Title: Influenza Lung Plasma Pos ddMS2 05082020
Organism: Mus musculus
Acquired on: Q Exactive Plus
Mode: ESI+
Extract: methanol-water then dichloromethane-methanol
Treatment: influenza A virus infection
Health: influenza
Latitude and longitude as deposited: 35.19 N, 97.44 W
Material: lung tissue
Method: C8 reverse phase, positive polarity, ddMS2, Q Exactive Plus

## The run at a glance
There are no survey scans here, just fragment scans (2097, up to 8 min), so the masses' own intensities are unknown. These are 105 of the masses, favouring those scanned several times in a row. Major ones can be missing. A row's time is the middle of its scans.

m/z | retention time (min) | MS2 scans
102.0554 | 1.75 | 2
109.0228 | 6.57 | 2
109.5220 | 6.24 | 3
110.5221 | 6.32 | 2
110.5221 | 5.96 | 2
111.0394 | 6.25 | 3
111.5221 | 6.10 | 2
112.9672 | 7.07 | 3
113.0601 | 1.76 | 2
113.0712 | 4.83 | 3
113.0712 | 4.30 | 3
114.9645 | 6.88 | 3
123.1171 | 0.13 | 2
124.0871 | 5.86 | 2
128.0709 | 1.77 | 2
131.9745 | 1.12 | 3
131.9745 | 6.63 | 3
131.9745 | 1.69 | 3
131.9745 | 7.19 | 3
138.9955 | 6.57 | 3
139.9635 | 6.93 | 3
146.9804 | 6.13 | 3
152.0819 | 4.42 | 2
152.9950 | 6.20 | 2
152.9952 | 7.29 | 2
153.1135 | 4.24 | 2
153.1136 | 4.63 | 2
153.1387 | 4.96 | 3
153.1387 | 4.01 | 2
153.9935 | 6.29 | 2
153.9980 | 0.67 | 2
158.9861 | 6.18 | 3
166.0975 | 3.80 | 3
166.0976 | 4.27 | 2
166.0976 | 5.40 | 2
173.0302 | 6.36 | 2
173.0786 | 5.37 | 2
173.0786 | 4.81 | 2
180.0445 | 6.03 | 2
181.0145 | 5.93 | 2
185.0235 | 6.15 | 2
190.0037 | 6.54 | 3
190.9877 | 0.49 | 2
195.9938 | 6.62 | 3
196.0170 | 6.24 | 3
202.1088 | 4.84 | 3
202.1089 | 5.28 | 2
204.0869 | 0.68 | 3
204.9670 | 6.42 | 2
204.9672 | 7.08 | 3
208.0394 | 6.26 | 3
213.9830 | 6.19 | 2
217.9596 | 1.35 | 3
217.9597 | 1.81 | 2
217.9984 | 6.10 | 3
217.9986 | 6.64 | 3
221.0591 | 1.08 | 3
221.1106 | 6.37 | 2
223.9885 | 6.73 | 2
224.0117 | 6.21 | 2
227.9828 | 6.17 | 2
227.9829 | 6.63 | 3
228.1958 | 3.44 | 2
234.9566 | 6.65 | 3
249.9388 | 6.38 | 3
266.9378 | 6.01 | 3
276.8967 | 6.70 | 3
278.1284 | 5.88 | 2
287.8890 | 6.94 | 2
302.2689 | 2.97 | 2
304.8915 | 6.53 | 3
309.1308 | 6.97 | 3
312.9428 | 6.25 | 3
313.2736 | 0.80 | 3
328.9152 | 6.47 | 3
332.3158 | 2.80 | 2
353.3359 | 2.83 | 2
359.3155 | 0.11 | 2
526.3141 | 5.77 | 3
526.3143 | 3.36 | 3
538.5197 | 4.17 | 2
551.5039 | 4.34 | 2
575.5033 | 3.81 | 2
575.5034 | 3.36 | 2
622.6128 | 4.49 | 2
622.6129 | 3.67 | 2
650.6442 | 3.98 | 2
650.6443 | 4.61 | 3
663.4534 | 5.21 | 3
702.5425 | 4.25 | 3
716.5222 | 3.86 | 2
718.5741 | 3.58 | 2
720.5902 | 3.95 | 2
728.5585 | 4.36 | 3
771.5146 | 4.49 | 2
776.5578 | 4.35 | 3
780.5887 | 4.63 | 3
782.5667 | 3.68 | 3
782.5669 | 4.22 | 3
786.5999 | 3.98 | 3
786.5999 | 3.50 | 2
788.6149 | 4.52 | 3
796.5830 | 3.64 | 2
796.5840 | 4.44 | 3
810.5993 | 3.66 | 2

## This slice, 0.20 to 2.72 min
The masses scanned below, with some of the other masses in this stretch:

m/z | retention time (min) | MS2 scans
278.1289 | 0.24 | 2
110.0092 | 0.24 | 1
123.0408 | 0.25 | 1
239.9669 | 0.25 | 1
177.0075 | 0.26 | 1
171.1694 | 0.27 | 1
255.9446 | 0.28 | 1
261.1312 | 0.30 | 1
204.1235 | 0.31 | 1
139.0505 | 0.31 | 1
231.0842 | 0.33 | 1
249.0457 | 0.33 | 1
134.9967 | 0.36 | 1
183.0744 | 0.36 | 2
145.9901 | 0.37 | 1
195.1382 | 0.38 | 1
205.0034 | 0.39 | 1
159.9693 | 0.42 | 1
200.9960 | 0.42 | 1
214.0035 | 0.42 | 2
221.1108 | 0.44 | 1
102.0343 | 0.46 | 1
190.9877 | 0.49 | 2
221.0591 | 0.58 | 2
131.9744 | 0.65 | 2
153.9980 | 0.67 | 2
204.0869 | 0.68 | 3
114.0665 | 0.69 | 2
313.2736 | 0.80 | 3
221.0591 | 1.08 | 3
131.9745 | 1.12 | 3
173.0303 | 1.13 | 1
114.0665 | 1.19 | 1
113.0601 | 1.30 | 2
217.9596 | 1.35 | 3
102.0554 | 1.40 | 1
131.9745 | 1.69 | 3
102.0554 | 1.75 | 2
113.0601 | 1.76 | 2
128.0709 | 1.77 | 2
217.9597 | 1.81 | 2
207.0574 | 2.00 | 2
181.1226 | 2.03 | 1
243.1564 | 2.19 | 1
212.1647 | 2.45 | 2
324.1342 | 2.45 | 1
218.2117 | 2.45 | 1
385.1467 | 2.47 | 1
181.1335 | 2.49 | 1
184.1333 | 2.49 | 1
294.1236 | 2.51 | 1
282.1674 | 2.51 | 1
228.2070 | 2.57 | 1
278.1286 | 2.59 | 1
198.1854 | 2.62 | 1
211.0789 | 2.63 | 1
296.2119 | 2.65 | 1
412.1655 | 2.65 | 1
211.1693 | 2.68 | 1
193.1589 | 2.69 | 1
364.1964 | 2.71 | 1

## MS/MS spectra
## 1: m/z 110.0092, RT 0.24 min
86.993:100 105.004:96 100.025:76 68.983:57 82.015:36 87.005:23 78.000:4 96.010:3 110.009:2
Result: Probably not a sample metabolite as such: magnesium adduct ion, MgC3H4NO2+.

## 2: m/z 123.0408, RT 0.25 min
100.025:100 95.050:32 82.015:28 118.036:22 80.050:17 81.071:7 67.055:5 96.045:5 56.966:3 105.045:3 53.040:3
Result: Probably not a sample metabolite as such: magnesium adduct ion, MgC4H7N2O+.

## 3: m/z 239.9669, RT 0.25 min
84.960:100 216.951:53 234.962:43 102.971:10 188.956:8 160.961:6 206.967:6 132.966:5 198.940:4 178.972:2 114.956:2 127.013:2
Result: Reads as inorganic or metal-containing ion.

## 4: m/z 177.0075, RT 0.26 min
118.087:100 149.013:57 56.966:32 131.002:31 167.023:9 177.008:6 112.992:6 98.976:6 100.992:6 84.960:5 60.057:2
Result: Probably not a sample metabolite as such: calcium adduct ion, CaC4H9O5+.

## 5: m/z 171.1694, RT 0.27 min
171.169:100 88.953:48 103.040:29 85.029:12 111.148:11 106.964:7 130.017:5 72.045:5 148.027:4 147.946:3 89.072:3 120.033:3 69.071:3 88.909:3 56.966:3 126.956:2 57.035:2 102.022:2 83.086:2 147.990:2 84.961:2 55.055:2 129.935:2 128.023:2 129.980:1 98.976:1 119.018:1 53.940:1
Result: Losses from the precursor: C2H4O2 to 111.148. No formula scored well. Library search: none.

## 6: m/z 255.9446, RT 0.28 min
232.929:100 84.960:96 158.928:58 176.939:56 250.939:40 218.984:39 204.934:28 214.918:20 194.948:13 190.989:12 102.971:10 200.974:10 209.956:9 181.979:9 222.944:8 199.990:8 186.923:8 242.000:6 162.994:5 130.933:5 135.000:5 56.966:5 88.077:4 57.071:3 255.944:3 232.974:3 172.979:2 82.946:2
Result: Reads as inorganic or metal-containing ion.

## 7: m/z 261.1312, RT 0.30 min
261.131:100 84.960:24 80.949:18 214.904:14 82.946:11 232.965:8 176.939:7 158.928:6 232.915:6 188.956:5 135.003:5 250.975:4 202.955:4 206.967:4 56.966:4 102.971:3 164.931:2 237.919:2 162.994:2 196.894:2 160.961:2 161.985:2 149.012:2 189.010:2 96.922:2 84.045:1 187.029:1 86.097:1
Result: By mass alone: 86.097 C5H12N+, 84.045 C4H6NO+. No formula scored well. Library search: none.

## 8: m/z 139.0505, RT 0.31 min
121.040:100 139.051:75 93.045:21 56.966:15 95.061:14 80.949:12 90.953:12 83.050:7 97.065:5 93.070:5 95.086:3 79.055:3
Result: Tentatively Urocanic acid, O=C(O)C=Cc1cnc[nH]1 (C6H6N2O2, [M+H]+).
Peaks: m/z 83.050 C5H7O+; m/z 93.045 C5H5N2+; m/z 95.061 C5H7N2+; m/z 121.040 C6H5N2O+; m/z 139.051 C6H7N2O2+ precursor
Possible structures for C6H6N2O2 [M+H]+ (probability): Urocanic acid, O=C(O)C=Cc1cnc[nH]1: 0.62; not listed: 0.38

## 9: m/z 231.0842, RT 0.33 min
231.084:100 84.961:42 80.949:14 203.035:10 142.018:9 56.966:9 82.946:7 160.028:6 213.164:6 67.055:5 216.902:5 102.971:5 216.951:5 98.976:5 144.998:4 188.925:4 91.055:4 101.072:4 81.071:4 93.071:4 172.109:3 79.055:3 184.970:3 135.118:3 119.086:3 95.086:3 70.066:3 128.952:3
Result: By mass alone: 119.086 C9H11+, 101.072 C4H9N2O+, 93.071 C7H9+, 91.055 C7H7+, 81.071 C6H9+, 79.055 C6H7+, 70.066 C4H8N+, 67.055 C5H7+. No formula scored well. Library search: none.

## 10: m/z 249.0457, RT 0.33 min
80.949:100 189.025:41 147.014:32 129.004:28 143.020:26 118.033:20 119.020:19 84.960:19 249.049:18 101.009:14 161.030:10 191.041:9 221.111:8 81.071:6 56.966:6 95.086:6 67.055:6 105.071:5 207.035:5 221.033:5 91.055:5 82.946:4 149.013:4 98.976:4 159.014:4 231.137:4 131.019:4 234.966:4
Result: Losses from the precursor: C2H4O2 to 189.025. No formula scored well. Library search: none.

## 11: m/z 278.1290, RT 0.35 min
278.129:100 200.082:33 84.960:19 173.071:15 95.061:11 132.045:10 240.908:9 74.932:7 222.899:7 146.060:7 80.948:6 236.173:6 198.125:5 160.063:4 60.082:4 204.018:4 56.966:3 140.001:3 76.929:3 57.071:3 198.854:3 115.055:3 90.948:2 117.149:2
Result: Tentatively Coelenteramine, Nc1ncc(-c2ccc(O)cc2)nc1Cc1ccccc1 (C17H15N3O, [M+H]+).
Peaks: m/z 57.071 C4H9+; m/z 95.061 C5H7N2+; m/z 115.055 C9H7+; m/z 132.045 C8H6NO+; m/z 146.060 C9H8NO+; m/z 160.063 C9H8N2O+•; m/z 173.071 C10H9N2O+; m/z 200.082 C11H10N3O+; m/z 278.129 C17H16N3O+ precursor
Possible structures for C17H15N3O [M+H]+ (probability): Coelenteramine, Nc1ncc(-c2ccc(O)cc2)nc1Cc1ccccc1: 0.70; not listed: 0.30

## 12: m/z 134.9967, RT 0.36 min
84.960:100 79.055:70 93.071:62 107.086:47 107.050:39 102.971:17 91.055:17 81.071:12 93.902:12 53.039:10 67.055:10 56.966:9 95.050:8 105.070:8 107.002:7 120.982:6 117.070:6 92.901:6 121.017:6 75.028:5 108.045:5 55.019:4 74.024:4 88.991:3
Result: Losses from the precursor: CH4O to 102.971. No formula scored well. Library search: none.

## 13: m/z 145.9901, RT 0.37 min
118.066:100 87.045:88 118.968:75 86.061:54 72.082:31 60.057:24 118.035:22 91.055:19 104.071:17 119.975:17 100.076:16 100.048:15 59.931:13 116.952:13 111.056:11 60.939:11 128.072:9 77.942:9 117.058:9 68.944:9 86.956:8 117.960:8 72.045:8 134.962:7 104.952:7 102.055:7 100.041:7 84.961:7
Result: Reads as inorganic or metal-containing ion. A better scan would help confirm this.

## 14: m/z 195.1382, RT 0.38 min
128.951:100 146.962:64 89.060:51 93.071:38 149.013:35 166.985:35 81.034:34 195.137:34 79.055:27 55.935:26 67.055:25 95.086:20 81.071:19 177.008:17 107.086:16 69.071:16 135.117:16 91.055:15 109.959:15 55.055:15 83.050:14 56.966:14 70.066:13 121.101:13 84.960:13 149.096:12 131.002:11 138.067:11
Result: Losses from the precursor: C2H6O to 149.096, C2H4O2 to 135.117. By mass alone: 138.067 C6H8N3O+, 135.117 C10H15+, 121.101 C9H13+, 107.086 C8H11+, 95.086 C7H11+, 93.071 C7H9+, 91.055 C7H7+, 89.060 C4H9O2+, 83.050 C5H7O+, 81.071 C6H9+, 81.034 C5H5O+, 79.055 C6H7+, 69.071 C5H9+, 67.055 C5H7+, 55.055 C4H7+. Possible markers: 91.055 (benzyl or tropylium), 89.060 (polyethylene glycol unit). No formula scored well. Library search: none.

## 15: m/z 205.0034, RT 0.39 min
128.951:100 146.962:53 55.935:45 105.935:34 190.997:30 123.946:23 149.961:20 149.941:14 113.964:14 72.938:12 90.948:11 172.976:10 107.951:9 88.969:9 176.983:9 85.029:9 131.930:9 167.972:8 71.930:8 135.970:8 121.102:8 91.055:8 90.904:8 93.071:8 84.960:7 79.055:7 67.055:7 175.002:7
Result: Reads as inorganic or metal-containing ion.

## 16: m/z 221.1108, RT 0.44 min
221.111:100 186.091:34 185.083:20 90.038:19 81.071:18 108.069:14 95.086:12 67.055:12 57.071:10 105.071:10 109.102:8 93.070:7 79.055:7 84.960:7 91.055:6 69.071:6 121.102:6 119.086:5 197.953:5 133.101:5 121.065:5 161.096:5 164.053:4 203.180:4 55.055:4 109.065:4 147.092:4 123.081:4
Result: Tentative composition C12H17N2S+.
Peaks: m/z 55.055 C4H7+; m/z 57.071 C4H9+; m/z 67.055 C5H7+; m/z 69.071 C5H9+; m/z 79.055 C6H7+; m/z 81.071 C6H9+; m/z 90.038 C3H8NS+; m/z 91.055 C7H7+; m/z 93.070 C7H9+; m/z 95.086 C7H11+; m/z 105.071 C8H9+; m/z 108.069 C6H8N2+•; m/z 109.102 C8H13+; m/z 119.086 C9H11+; m/z 121.102 C9H13+; m/z 133.101 C10H13+; m/z 147.092 C9H11N2+; m/z 164.053 C9H10NS+; m/z 221.111 C12H17N2S+ precursor

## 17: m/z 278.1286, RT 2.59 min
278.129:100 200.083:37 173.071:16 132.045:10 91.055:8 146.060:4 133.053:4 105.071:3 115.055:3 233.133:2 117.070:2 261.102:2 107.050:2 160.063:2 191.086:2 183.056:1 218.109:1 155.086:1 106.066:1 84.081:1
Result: The ion is C17H16N3O+. Class: Phenols.
Peaks: m/z 91.055 C7H7+; m/z 105.071 C8H9+; m/z 107.050 C7H7O+; m/z 115.055 C9H7+; m/z 117.070 C9H9+; m/z 132.045 C8H6NO+; m/z 133.053 C8H7NO+•; m/z 146.060 C9H8NO+; m/z 173.071 C10H9N2O+; m/z 191.086 C15H11+; m/z 200.083 C11H10N3O+; m/z 278.129 C17H16N3O+ precursor

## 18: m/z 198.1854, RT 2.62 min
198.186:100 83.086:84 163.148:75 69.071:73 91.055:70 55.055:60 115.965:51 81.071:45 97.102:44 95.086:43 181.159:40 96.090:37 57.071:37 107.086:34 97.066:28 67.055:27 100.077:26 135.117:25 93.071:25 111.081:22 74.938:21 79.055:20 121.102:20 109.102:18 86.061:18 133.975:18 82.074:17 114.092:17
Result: The ion is C12H24NO+. Class: Fatty Acyls.
Peaks: m/z 55.055 C4H7+; m/z 57.071 C4H9+; m/z 67.055 C5H7+; m/z 69.071 C5H9+; m/z 79.055 C6H7+; m/z 81.071 C6H9+; m/z 83.086 C6H11+; m/z 86.061 C4H8NO+; m/z 91.055 C7H7+; m/z 93.071 C7H9+; m/z 95.086 C7H11+; m/z 97.066 C6H9O+; m/z 97.102 C7H13+; m/z 100.077 C5H10NO+; m/z 107.086 C8H11+; m/z 109.102 C8H13+; m/z 111.081 C7H11O+; m/z 114.092 C6H12NO+; m/z 121.102 C9H13+; m/z 135.117 C10H15+; m/z 163.148 C12H19+; m/z 181.159 C12H21O+; m/z 198.186 C12H24NO+ precursor
Possible structures for C12H25NO2 [M+H-H2O]+ (probability): 3-hydroxydodecanamide, CCCCCCCCCC(O)CC(N)=O: 0.07; CCCCCCC(O)CCCCC(N)=O (in silico): 0.03; not listed: 0.90

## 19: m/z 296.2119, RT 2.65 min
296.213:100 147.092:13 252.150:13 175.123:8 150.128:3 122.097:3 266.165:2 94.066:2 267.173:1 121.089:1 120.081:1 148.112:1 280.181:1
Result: Ion C19H26N3+, likely [M+H]+ of C19H25N3; structure open.
Peaks: m/z 94.066 C6H8N+; m/z 120.081 C8H10N+; m/z 122.097 C8H12N+; m/z 147.092 C9H11N2+; m/z 148.112 C10H14N+; m/z 150.128 C10H16N+; m/z 175.123 C11H15N2+; m/z 296.213 C19H26N3+ precursor
Possible structures for C19H25N3 [M+H]+ (probability): CCNc1ccc(C(=N)c2ccc(N(CC)CC)cc2)cc1 (in silico): 0.17; CCN(CC)c1ccc(C(=N)c2ccc(N(C)C)cc2)cc1: 0.11; not listed: 0.72

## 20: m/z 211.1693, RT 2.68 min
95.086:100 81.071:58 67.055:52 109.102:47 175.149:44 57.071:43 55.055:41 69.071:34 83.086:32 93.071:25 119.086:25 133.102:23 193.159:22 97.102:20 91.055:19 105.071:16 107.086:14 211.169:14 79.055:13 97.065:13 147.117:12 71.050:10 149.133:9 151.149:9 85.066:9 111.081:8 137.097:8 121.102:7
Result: Likely the lipid FA 13:1;O (C13H24O3, [M+H-H2O]+).
Peaks: m/z 55.055 C4H7+; m/z 57.071 C4H9+; m/z 67.055 C5H7+; m/z 69.071 C5H9+; m/z 71.050 C4H7O+; m/z 79.055 C6H7+; m/z 81.071 C6H9+; m/z 83.086 C6H11+; m/z 85.066 C5H9O+; m/z 91.055 C7H7+; m/z 93.071 C7H9+; m/z 95.086 C7H11+; m/z 97.065 C6H9O+; m/z 97.102 C7H13+; m/z 105.071 C8H9+; m/z 107.086 C8H11+; m/z 109.102 C8H13+; m/z 111.081 C7H11O+; m/z 121.102 C9H13+; m/z 133.102 C10H13+; m/z 137.097 C9H13O+; m/z 147.117 C11H15+; m/z 149.133 C11H17+; m/z 151.149 C11H19+; m/z 175.149 C13H19+; m/z 193.159 C13H21O+; m/z 211.169 C13H23O2+ precursor

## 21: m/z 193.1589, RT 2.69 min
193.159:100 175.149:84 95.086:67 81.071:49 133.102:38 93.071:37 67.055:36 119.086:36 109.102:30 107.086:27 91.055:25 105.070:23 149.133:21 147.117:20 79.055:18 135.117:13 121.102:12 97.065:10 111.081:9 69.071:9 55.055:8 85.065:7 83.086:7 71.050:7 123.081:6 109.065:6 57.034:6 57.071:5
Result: Elutes with scan 20, and the two masses fit one molecule, C13H24O3, as [M+H-H2O]+ there and [M+H-2H2O]+ here. So this ion is probably C13H21O+.
Peaks: m/z 55.055 C4H7+; m/z 57.034 C3H5O+; m/z 57.071 C4H9+; m/z 67.055 C5H7+; m/z 69.071 C5H9+; m/z 71.050 C4H7O+; m/z 79.055 C6H7+; m/z 81.071 C6H9+; m/z 83.086 C6H11+; m/z 85.065 C5H9O+; m/z 91.055 C7H7+; m/z 93.071 C7H9+; m/z 95.086 C7H11+; m/z 97.065 C6H9O+; m/z 105.070 C8H9+; m/z 107.086 C8H11+; m/z 109.065 C7H9O+; m/z 109.102 C8H13+; m/z 111.081 C7H11O+; m/z 119.086 C9H11+; m/z 121.102 C9H13+; m/z 123.081 C8H11O+; m/z 133.102 C10H13+; m/z 135.117 C10H15+; m/z 147.117 C11H15+; m/z 149.133 C11H17+; m/z 175.149 C13H19+; m/z 193.159 C13H21O+ precursor

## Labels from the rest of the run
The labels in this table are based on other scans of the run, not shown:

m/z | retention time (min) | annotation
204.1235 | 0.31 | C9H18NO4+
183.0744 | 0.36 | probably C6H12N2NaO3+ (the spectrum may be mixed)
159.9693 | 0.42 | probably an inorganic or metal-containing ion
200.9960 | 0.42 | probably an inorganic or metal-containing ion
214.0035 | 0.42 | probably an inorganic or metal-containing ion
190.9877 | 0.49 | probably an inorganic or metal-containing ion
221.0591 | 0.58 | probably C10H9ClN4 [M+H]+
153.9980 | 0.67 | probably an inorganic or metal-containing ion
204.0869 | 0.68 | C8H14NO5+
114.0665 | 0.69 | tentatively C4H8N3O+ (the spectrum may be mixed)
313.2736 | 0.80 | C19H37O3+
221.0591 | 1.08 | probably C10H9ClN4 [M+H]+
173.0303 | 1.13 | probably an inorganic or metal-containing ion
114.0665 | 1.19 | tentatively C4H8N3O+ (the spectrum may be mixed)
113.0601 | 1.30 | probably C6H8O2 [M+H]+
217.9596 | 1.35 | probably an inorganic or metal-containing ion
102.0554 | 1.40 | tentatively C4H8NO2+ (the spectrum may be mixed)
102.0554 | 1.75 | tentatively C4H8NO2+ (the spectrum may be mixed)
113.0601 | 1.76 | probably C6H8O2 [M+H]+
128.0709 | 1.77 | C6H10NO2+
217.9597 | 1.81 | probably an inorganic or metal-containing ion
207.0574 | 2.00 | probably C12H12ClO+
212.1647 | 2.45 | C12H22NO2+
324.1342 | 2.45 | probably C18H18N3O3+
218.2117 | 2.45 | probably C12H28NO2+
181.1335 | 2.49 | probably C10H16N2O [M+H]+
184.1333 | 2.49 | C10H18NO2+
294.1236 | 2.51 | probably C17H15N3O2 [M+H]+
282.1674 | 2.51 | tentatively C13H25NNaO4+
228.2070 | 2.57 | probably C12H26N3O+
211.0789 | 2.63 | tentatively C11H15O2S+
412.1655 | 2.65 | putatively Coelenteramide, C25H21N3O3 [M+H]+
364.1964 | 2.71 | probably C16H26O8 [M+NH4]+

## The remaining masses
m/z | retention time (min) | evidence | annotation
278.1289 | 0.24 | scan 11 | tentatively Coelenteramine, C17H15N3O [M+H]+
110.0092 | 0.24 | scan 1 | probably a magnesium adduct ion
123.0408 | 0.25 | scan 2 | probably a magnesium adduct ion
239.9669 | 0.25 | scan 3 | probably an inorganic or metal-containing ion
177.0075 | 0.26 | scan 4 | probably a calcium adduct ion
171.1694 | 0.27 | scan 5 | unlabelled
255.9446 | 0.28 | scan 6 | probably an inorganic or metal-containing ion
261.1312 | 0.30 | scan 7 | unlabelled
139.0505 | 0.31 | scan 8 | tentatively Urocanic acid, C6H6N2O2 [M+H]+
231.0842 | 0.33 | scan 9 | unlabelled
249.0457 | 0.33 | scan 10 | unlabelled
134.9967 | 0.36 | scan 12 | unlabelled
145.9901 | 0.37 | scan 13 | probably an inorganic or metal-containing ion
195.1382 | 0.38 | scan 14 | unlabelled
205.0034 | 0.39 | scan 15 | probably an inorganic or metal-containing ion
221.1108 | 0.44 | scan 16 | tentatively C12H17N2S+
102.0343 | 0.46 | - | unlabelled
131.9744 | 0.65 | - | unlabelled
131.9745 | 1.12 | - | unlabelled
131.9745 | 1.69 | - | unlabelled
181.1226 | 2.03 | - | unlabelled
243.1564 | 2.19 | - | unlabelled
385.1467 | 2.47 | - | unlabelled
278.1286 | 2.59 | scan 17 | C17H16N3O+
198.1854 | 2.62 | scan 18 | C12H24NO+
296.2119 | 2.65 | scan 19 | probably C19H25N3 [M+H]+
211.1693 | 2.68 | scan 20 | likely FA 13:1;O, C13H24O3 [M+H-H2O]+
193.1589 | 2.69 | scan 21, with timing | probably [M+H-2H2O]+ of the molecule that gives 211.1693 (likely FA 13:1;O)

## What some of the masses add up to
- At 2.68 min, 2 masses probably come from one molecule, likely FA 13:1;O (C13H24O3): 211.1693 [M+H-H2O]+ and 193.1589 [M+H-2H2O]+.